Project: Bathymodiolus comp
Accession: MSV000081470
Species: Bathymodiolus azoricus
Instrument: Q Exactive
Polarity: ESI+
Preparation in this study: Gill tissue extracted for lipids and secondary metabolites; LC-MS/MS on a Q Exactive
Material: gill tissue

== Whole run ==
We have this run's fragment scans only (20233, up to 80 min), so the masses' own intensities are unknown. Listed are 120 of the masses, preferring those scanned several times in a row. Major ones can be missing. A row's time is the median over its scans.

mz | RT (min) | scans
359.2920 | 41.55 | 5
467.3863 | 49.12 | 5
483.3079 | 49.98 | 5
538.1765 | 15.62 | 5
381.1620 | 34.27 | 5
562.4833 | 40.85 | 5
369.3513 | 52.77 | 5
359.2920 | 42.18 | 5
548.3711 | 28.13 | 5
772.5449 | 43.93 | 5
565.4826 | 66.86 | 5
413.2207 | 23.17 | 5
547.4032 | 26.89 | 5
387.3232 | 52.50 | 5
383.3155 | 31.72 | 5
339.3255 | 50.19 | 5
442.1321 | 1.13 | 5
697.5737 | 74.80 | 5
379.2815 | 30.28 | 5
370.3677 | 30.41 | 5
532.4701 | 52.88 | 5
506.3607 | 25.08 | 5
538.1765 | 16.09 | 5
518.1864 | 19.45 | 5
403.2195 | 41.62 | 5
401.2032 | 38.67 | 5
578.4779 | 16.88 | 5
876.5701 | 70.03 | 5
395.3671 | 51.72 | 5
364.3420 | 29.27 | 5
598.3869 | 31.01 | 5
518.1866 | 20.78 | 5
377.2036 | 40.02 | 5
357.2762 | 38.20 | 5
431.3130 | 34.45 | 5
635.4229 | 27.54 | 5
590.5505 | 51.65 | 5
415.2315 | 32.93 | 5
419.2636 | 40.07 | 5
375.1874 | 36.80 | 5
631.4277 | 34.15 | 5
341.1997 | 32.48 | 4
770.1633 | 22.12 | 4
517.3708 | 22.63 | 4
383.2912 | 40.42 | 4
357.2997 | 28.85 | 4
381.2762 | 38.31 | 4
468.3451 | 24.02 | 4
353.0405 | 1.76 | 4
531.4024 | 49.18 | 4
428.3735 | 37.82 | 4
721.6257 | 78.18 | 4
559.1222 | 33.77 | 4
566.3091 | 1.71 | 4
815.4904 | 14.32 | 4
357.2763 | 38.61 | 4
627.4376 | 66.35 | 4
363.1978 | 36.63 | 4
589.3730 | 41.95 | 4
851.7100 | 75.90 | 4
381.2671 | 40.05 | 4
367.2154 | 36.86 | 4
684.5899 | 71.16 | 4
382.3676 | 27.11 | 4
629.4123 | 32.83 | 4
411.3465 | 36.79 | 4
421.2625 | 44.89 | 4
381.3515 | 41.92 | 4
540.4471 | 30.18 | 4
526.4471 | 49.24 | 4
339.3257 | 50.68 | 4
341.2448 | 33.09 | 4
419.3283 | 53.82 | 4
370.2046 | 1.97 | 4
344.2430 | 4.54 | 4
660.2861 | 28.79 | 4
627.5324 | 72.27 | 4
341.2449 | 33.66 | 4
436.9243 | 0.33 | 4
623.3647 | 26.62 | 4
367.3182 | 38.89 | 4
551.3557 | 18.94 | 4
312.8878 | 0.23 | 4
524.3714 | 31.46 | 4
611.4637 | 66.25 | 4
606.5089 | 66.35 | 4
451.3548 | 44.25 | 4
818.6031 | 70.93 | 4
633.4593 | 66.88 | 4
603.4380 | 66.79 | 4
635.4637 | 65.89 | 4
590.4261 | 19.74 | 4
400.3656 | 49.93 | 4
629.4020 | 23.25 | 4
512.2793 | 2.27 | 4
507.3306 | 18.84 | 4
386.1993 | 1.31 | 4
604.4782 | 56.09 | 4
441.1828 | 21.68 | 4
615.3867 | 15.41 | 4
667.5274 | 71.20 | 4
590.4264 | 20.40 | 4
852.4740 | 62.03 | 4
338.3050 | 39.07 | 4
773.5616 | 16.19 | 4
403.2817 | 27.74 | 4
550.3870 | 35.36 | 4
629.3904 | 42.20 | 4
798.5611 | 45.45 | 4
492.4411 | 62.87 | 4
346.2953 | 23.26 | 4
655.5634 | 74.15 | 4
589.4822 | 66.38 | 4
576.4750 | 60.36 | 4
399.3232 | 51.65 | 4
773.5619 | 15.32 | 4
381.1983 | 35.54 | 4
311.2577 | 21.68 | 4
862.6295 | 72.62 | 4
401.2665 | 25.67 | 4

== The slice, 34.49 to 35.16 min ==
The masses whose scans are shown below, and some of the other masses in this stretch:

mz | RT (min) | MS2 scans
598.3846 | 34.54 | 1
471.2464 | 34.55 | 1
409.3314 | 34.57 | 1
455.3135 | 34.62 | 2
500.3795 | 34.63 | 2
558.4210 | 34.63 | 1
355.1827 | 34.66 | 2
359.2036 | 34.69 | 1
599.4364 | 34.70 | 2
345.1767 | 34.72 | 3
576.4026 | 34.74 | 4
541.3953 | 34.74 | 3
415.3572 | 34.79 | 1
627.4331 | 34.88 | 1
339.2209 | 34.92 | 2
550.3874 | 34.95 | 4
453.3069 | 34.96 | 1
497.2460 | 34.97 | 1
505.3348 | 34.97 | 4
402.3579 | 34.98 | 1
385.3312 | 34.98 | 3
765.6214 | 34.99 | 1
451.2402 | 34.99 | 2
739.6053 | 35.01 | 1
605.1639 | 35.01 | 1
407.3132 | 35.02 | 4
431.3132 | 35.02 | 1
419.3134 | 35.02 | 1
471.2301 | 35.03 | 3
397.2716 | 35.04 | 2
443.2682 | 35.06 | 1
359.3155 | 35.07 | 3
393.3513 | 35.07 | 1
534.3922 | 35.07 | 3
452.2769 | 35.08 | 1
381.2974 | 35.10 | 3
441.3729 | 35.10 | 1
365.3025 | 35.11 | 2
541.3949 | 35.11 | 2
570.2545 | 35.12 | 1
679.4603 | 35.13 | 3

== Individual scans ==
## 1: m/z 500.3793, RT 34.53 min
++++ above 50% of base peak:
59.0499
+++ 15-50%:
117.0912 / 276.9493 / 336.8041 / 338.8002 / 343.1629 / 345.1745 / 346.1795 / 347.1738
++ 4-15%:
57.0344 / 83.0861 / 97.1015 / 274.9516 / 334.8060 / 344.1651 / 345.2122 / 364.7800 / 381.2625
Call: [M+NH4]+ of C24H50O9: PPG (8), CC(O)COC(C)COC(C)COC(C)COC(C)COC(C)COC(C)COC(C)CO, or an isomer much like it. Much of the strong signal is not assigned to this ion.

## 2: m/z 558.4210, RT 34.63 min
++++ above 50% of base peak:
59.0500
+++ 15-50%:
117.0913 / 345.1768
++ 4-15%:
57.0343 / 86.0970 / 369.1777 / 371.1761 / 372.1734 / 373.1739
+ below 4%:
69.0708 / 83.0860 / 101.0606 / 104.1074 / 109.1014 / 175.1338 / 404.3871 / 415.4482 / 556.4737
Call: [M+NH4]+ of C27H56O10; best candidate, uncertain: PPG (9), CC(O)COC(C)COC(C)COC(C)COC(C)COC(C)COC(C)COC(C)COC(C)CO. Confidence 0.56. Class: Organooxygen compounds.
Peak assignments: 57.0343 C3H5O+; 59.0500 C3H7O+; 117.0913 C6H13O2+; 345.1768 C13H29O10+
Candidates for C27H56O10 [M+NH4]+, with the chance of each: PPG (9), CC(O)COC(C)COC(C)COC(C)COC(C)COC(C)COC(C)COC(C)COC(C)CO, p=56%; not listed, p=44%

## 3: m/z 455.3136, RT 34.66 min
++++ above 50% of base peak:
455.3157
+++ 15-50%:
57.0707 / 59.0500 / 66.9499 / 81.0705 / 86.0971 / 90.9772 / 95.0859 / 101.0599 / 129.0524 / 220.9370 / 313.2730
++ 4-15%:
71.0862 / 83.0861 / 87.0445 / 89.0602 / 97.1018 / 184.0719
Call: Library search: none. Formula: undetermined. Fragments with one fitting formula: 101.0599 C5H9O2+, 97.1018 C7H13+, 95.0859 C7H11+, 89.0602 C4H9O2+, 87.0445 C4H7O2+, 86.0971 C5H12N+, 83.0861 C6H11+, 81.0705 C6H9+, 71.0862 C5H11+. Commonly read as 89.0602 (polyethylene glycol unit), though other structures fit.

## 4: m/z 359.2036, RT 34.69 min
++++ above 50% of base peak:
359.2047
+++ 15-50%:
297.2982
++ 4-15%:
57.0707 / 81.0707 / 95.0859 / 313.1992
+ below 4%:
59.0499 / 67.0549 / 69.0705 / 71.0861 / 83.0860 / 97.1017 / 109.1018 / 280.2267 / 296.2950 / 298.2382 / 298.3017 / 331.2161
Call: Tentative composition C16H32NaO7+. This spectrum alone may not be enough to confirm it. Confidence 0.53.
Peak assignments: 57.0707 C4H9+; 59.0499 C3H7O+; 67.0549 C5H7+; 69.0705 C5H9+; 71.0861 C5H11+; 81.0707 C6H9+; 83.0860 C6H11+; 95.0859 C7H11+; 97.1017 C7H13+; 109.1018 C8H13+; 313.1992 C15H30NaO5+ (loss of CH2O2); 359.2047 C16H32NaO7+ precursor

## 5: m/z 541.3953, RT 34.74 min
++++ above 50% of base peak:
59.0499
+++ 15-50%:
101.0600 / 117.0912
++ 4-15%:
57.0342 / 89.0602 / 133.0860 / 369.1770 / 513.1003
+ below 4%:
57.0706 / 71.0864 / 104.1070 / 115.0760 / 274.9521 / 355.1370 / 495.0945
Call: [M+H]+ of C27H56O10; probably PPG (9), CC(O)COC(C)COC(C)COC(C)COC(C)COC(C)COC(C)COC(C)COC(C)CO or a near isomer. Confidence 0.76. Class: Organooxygen compounds.
Peak assignments: 57.0342 C3H5O+; 59.0499 C3H7O+; 89.0602 C4H9O2+; 101.0600 C5H9O2+; 117.0912 C6H13O2+; 133.0860 C6H13O3+
Candidates for C27H56O10 [M+H]+, with the chance of each: PPG (9), CC(O)COC(C)COC(C)COC(C)COC(C)COC(C)COC(C)COC(C)COC(C)CO, p=36%; not listed, p=64%

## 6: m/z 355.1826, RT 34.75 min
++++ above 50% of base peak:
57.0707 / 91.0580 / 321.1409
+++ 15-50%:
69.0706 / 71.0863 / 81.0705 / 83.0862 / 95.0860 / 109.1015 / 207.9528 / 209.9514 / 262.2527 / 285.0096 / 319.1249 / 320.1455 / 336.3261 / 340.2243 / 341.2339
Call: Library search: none. Formula: undetermined. Losses from the precursor: H2O + NH3 to 320.1455. Fragments with one fitting formula: 109.1015 C8H13+, 95.0860 C7H11+, 83.0862 C6H11+, 81.0705 C6H9+, 71.0863 C5H11+, 69.0706 C5H9+.

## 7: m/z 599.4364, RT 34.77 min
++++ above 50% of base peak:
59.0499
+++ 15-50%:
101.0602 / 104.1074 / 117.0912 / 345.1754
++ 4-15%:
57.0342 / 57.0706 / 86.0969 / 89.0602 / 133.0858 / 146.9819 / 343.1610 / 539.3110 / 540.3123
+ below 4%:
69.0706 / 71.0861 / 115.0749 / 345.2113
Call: Tentatively CC(O)COC(C)COC(C)COC(C)COC(C)COCC(C)OCC(C)OCC(C)OCC(C)OCC(C)O or a related isomer (C30H62O11, [M+H]+). Confidence 0.51. Class: Organooxygen compounds.
Peak assignments: 57.0342 C3H5O+; 57.0706 C4H9+; 59.0499 C3H7O+; 89.0602 C4H9O2+; 101.0602 C5H9O2+; 117.0912 C6H13O2+; 133.0858 C6H13O3+; 343.1610 C13H27O10+; 345.1754 C13H29O10+

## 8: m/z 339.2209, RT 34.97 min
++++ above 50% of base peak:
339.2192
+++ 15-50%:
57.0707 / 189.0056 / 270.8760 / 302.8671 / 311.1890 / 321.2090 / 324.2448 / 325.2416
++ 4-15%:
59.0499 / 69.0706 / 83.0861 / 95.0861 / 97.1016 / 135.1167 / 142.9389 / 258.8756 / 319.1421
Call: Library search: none. Formula: undetermined. Fragments with one fitting formula: 135.1167 C10H15+, 97.1016 C7H13+, 95.0861 C7H11+, 83.0861 C6H11+, 69.0706 C5H9+, 59.0499 C3H7O+.

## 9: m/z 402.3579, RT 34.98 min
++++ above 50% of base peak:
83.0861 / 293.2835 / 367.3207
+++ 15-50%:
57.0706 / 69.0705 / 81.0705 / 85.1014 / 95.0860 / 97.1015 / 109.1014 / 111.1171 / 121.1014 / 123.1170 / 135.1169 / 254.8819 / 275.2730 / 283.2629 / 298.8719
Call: C23H48NO4+; most likely C23H44O4 as [M+NH4]+. No structure assigned. Confidence 0.99. Class: Glycerolipids.
Peak assignments: 57.0706 C4H9+; 69.0705 C5H9+; 81.0705 C6H9+; 83.0861 C6H11+; 85.1014 C6H13+; 95.0860 C7H11+; 97.1015 C7H13+; 109.1014 C8H13+; 111.1171 C8H15+; 121.1014 C9H13+; 123.1170 C9H15+; 135.1169 C10H15+; 367.3207 C23H43O3+ (loss of H2O + NH3)

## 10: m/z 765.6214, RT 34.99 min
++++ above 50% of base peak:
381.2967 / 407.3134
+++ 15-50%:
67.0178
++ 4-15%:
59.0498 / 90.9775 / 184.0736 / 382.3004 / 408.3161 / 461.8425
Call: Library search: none. Formula: undetermined. Fragments with one fitting formula: 67.0178 C4H3O+, 59.0498 C3H7O+.

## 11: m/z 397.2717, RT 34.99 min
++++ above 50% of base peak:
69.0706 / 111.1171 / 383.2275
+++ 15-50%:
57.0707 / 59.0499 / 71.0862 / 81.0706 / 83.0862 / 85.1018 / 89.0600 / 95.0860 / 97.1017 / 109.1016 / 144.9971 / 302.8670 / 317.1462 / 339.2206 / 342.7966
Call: Composition C21H42KO4+; not identified further. Confidence 0.91. Class: Glycerolipids. This ion alone may not settle the call.
Peak assignments: 57.0707 C4H9+; 59.0499 C3H7O+; 69.0706 C5H9+; 71.0862 C5H11+; 81.0706 C6H9+; 83.0862 C6H11+; 85.1018 C6H13+; 95.0860 C7H11+; 97.1017 C7H13+; 109.1016 C8H13+; 111.1171 C8H15+

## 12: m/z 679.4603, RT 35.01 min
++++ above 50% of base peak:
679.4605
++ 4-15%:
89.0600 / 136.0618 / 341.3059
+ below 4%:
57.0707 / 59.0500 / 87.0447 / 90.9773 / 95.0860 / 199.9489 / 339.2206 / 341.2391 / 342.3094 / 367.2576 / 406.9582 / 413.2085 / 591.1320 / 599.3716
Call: Tentative composition C33H68NaO12+. This ion alone may not settle the call.

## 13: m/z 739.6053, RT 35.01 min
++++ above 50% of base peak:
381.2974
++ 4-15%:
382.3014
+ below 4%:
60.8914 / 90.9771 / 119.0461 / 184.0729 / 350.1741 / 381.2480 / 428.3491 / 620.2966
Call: Composition C42H84NaO8+; not identified further. Confidence 0.96.
Peak assignments: 381.2974 C21H42NaO4+

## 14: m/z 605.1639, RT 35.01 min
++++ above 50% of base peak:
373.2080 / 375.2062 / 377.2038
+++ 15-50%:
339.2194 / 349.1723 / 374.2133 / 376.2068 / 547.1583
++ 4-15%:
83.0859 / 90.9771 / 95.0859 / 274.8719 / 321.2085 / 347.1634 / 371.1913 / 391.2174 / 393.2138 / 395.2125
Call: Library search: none. Formula: undetermined. Fragments with one fitting formula: 95.0859 C7H11+, 83.0859 C6H11+.

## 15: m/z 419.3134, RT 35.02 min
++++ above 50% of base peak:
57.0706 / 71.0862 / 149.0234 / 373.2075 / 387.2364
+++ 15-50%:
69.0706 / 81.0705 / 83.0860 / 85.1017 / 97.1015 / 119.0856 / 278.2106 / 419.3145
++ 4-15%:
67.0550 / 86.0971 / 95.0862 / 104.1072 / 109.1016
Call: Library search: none. Formula: undetermined. Fragments with one fitting formula: 119.0856 C9H11+, 109.1016 C8H13+, 104.1072 C5H14NO+, 97.1015 C7H13+, 95.0862 C7H11+, 86.0971 C5H12N+, 85.1017 C6H13+, 83.0860 C6H11+, 81.0705 C6H9+, 71.0862 C5H11+, 69.0706 C5H9+, 67.0550 C5H7+, 57.0706 C4H9+.

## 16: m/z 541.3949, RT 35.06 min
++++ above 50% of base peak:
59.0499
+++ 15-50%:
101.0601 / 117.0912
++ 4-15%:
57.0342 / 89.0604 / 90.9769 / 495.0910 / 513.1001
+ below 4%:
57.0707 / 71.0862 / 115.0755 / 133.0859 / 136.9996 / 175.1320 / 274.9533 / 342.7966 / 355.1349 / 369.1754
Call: [M+H]+ of C27H56O10; best candidate, uncertain: PPG (9), CC(O)COC(C)COC(C)COC(C)COC(C)COC(C)COC(C)COC(C)COC(C)CO. Confidence 0.62. Class: Organooxygen compounds.
Peak assignments: 57.0342 C3H5O+; 59.0499 C3H7O+; 89.0604 C4H9O2+; 101.0601 C5H9O2+; 117.0912 C6H13O2+
Candidates for C27H56O10 [M+H]+, with the chance of each: PPG (9), CC(O)COC(C)COC(C)COC(C)COC(C)COC(C)COC(C)COC(C)COC(C)CO, p=62%; not listed, p=38%

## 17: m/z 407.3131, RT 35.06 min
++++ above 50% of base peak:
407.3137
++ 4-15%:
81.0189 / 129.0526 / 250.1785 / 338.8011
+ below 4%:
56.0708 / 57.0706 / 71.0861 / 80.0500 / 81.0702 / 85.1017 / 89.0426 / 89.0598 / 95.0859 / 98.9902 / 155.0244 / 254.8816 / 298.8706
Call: Likely the lipid MG 20:1 (C23H44O4, [M+Na]+). This ion alone may not settle the call. Confidence 0.87.
Peak assignments: 57.0706 C4H9+; 71.0861 C5H11+; 81.0702 C6H9+; 85.1017 C6H13+; 95.0859 C7H11+; 129.0526 C4H10NaO3+; 407.3137 C23H44NaO4+ precursor

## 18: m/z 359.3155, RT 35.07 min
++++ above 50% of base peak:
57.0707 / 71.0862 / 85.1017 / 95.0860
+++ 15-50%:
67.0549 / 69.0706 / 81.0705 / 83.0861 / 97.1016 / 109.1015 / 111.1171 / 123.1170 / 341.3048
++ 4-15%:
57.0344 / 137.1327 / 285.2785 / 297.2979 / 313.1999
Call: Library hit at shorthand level: MG 18:0 | C21H42O4 | [M+H]+. The spectrum gives chain length, not branching or attachment site. Class: monoacylglycerol.
Peak assignments: 57.0344 C3H5O+; 57.0707 C4H9+; 67.0549 C5H7+; 69.0706 C5H9+; 71.0862 C5H11+; 81.0705 C6H9+; 83.0861 C6H11+; 85.1017 C6H13+; 95.0860 C7H11+; 97.1016 C7H13+; 109.1015 C8H13+; 111.1171 C8H15+; 123.1170 C9H15+; 137.1327 C10H17+; 341.3048 C21H41O3+ (loss of H2O)

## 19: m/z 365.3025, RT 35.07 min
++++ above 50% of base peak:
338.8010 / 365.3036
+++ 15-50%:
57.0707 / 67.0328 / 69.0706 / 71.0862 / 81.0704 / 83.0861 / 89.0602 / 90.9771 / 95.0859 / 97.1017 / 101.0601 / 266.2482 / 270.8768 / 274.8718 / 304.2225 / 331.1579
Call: Tentative composition C21H42NaO3+.

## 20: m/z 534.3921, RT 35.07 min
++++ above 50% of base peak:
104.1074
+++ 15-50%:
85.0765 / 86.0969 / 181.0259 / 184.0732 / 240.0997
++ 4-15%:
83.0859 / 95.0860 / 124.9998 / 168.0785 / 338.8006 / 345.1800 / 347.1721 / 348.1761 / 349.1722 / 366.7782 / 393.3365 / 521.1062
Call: A weak lead: LPC O-20:2, C28H56NO6P, [M+H]+. Confidence 0.63.
Peak assignments: 83.0859 C6H11+; 86.0969 C5H12N+; 95.0860 C7H11+; 104.1074 C5H14NO+; 124.9998 C2H6O4P+; 168.0785 C5H15NO3P+; 181.0259 C5H10O5P+; 184.0732 C5H15NO4P+; 240.0997 C8H19NO5P+; 393.3365 C25H45O3+

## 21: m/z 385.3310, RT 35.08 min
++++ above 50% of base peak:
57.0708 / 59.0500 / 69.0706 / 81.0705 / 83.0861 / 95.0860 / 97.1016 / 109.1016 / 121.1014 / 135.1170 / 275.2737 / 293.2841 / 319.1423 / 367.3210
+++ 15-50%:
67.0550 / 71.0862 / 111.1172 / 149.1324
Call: Composition C23H45O4+; not identified further. Confidence 1.00. Class: Glycerolipids.
Peak assignments: 57.0708 C4H9+; 59.0500 C3H7O+; 67.0550 C5H7+; 69.0706 C5H9+; 71.0862 C5H11+; 81.0705 C6H9+; 83.0861 C6H11+; 95.0860 C7H11+; 97.1016 C7H13+; 109.1016 C8H13+; 111.1172 C8H15+; 121.1014 C9H13+; 135.1170 C10H15+; 149.1324 C11H17+; 275.2737 C20H35+; 293.2841 C20H37O+ (loss of C3H8O3); 367.3210 C23H43O3+ (loss of H2O)

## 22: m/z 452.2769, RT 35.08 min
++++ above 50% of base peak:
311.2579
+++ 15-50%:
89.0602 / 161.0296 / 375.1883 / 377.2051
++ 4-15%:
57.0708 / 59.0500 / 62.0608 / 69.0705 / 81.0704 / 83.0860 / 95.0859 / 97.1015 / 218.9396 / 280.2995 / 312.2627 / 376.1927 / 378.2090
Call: Composition C21H43NO7P+; not identified further. Confidence 0.99. Class: Glycerophospholipids.
Peak assignments: 57.0708 C4H9+; 59.0500 C3H7O+; 62.0608 C2H8NO+; 69.0705 C5H9+; 81.0704 C6H9+; 83.0860 C6H11+; 89.0602 C4H9O2+; 95.0859 C7H11+; 97.1015 C7H13+; 311.2579 C19H35O3+

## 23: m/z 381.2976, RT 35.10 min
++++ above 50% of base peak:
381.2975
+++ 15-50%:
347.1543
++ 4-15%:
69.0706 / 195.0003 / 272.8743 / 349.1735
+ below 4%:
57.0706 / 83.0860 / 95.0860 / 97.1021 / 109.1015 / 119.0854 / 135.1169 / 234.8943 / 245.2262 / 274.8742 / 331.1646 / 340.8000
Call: Elutes with scan 18, and together they fit one molecule, C21H42O4, as [M+H]+ there and [M+Na]+ here. That would make the ion C21H42NaO4+.

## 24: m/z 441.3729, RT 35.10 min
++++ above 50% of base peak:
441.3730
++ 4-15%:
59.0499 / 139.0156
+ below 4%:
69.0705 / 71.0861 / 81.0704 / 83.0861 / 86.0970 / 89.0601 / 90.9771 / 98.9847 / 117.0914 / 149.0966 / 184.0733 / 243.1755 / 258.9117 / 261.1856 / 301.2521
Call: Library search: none. Formula: undetermined. Fragments with one fitting formula: 149.0966 C10H13O+, 117.0914 C6H13O2+, 89.0601 C4H9O2+, 86.0970 C5H12N+, 83.0861 C6H11+, 81.0704 C6H9+, 71.0861 C5H11+, 69.0705 C5H9+. Commonly read as 89.0601 (polyethylene glycol unit), though other structures fit.

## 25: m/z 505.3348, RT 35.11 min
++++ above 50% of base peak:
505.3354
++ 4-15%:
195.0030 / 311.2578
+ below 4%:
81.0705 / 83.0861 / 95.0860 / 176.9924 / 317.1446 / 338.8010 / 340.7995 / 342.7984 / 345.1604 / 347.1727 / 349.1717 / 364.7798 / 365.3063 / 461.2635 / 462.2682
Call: Composition C24H50NaO9+; not identified further. This ion alone may not settle the call.

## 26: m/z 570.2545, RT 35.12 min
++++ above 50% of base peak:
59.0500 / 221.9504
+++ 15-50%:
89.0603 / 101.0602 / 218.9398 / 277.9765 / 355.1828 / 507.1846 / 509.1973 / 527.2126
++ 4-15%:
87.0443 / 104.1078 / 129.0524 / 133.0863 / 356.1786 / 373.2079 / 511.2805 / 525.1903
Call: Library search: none. Formula: undetermined. Fragments with one fitting formula: 133.0863 C6H13O3+, 104.1078 C5H14NO+, 101.0602 C5H9O2+, 89.0603 C4H9O2+, 87.0443 C4H7O2+. Commonly read as 89.0603 (polyethylene glycol unit), though other structures fit.

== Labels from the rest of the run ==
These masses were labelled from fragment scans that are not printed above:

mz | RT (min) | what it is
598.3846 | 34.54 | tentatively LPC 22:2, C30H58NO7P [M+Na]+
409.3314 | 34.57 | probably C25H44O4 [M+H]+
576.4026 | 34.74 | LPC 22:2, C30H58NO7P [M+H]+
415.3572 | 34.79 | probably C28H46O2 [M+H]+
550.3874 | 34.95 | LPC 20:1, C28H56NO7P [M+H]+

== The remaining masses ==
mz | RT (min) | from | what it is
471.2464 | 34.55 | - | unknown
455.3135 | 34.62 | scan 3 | unknown
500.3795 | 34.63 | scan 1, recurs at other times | likely PPG (8) or an isomer, C24H50O9 [M+NH4]+ (the spectrum may be mixed), usually a lab contaminant (perhaps background, or a peak's tail)
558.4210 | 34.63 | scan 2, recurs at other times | tentatively PPG (9), C27H56O10 [M+NH4]+, usually a lab contaminant (perhaps background, or a peak's tail)
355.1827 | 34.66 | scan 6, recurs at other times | unknown (perhaps background, or a peak's tail)
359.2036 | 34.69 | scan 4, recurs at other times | tentatively C16H32NaO7+ (perhaps background, or a peak's tail)
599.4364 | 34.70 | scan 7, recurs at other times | tentatively CC(O)COC(C)COC(C)COC(C)COC(C)COCC(C)OCC(C)OCC(C)OCC(C)OCC(C)O or an isomer, C30H62O11 [M+H]+, usually a lab contaminant (perhaps background, or a peak's tail)
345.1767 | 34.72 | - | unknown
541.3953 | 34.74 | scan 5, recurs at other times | likely PPG (9) or an isomer, C27H56O10 [M+H]+, usually a lab contaminant (perhaps background, or a peak's tail)
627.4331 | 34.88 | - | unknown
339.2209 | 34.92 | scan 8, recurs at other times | unknown (perhaps background, or a peak's tail)
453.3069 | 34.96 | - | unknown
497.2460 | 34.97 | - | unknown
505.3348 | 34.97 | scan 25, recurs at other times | probably C24H50NaO9+ (perhaps background, or a peak's tail)
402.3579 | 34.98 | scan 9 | probably C23H44O4 [M+NH4]+
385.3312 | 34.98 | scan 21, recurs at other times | C23H45O4+ (perhaps background, or a peak's tail)
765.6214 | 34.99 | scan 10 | unknown
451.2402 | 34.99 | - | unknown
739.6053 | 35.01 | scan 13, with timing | probably [2M+Na]+ of the molecule that gives 359.3155 (putatively MG 18:0)
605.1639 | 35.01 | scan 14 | unknown
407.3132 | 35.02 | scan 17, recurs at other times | likely MG 20:1, C23H44O4 [M+Na]+ (perhaps background, or a peak's tail)
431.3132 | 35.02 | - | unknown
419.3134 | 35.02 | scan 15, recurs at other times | unknown (perhaps background, or a peak's tail)
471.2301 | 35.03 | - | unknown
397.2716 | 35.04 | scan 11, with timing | probably [M+K]+ of the molecule that gives 359.3155 (putatively MG 18:0)
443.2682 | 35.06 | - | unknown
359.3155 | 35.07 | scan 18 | putatively MG 18:0, C21H42O4 [M+H]+
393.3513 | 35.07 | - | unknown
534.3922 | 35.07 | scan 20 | tentatively LPC O-20:2, C28H56NO6P [M+H]+
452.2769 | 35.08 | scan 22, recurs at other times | C21H43NO7P+ (perhaps background, or a peak's tail)
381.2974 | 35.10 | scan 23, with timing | probably [M+Na]+ of the molecule that gives 359.3155 (putatively MG 18:0)
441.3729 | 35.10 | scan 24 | unknown
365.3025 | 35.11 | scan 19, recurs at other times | tentatively C21H42NaO3+ (perhaps background, or a peak's tail)
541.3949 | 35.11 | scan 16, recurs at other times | tentatively PPG (9), C27H56O10 [M+H]+, usually a lab contaminant (perhaps background, or a peak's tail)
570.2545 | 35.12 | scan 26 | unknown
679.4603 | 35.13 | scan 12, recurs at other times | tentatively C33H68NaO12+ (perhaps background, or a peak's tail)

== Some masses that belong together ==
- At 35.07 min, 4 masses probably come from one molecule, putatively MG 18:0 (C21H42O4): 359.3155 [M+H]+, 381.2974 [M+Na]+, 397.2716 [M+K]+ and 739.6053 [2M+Na]+.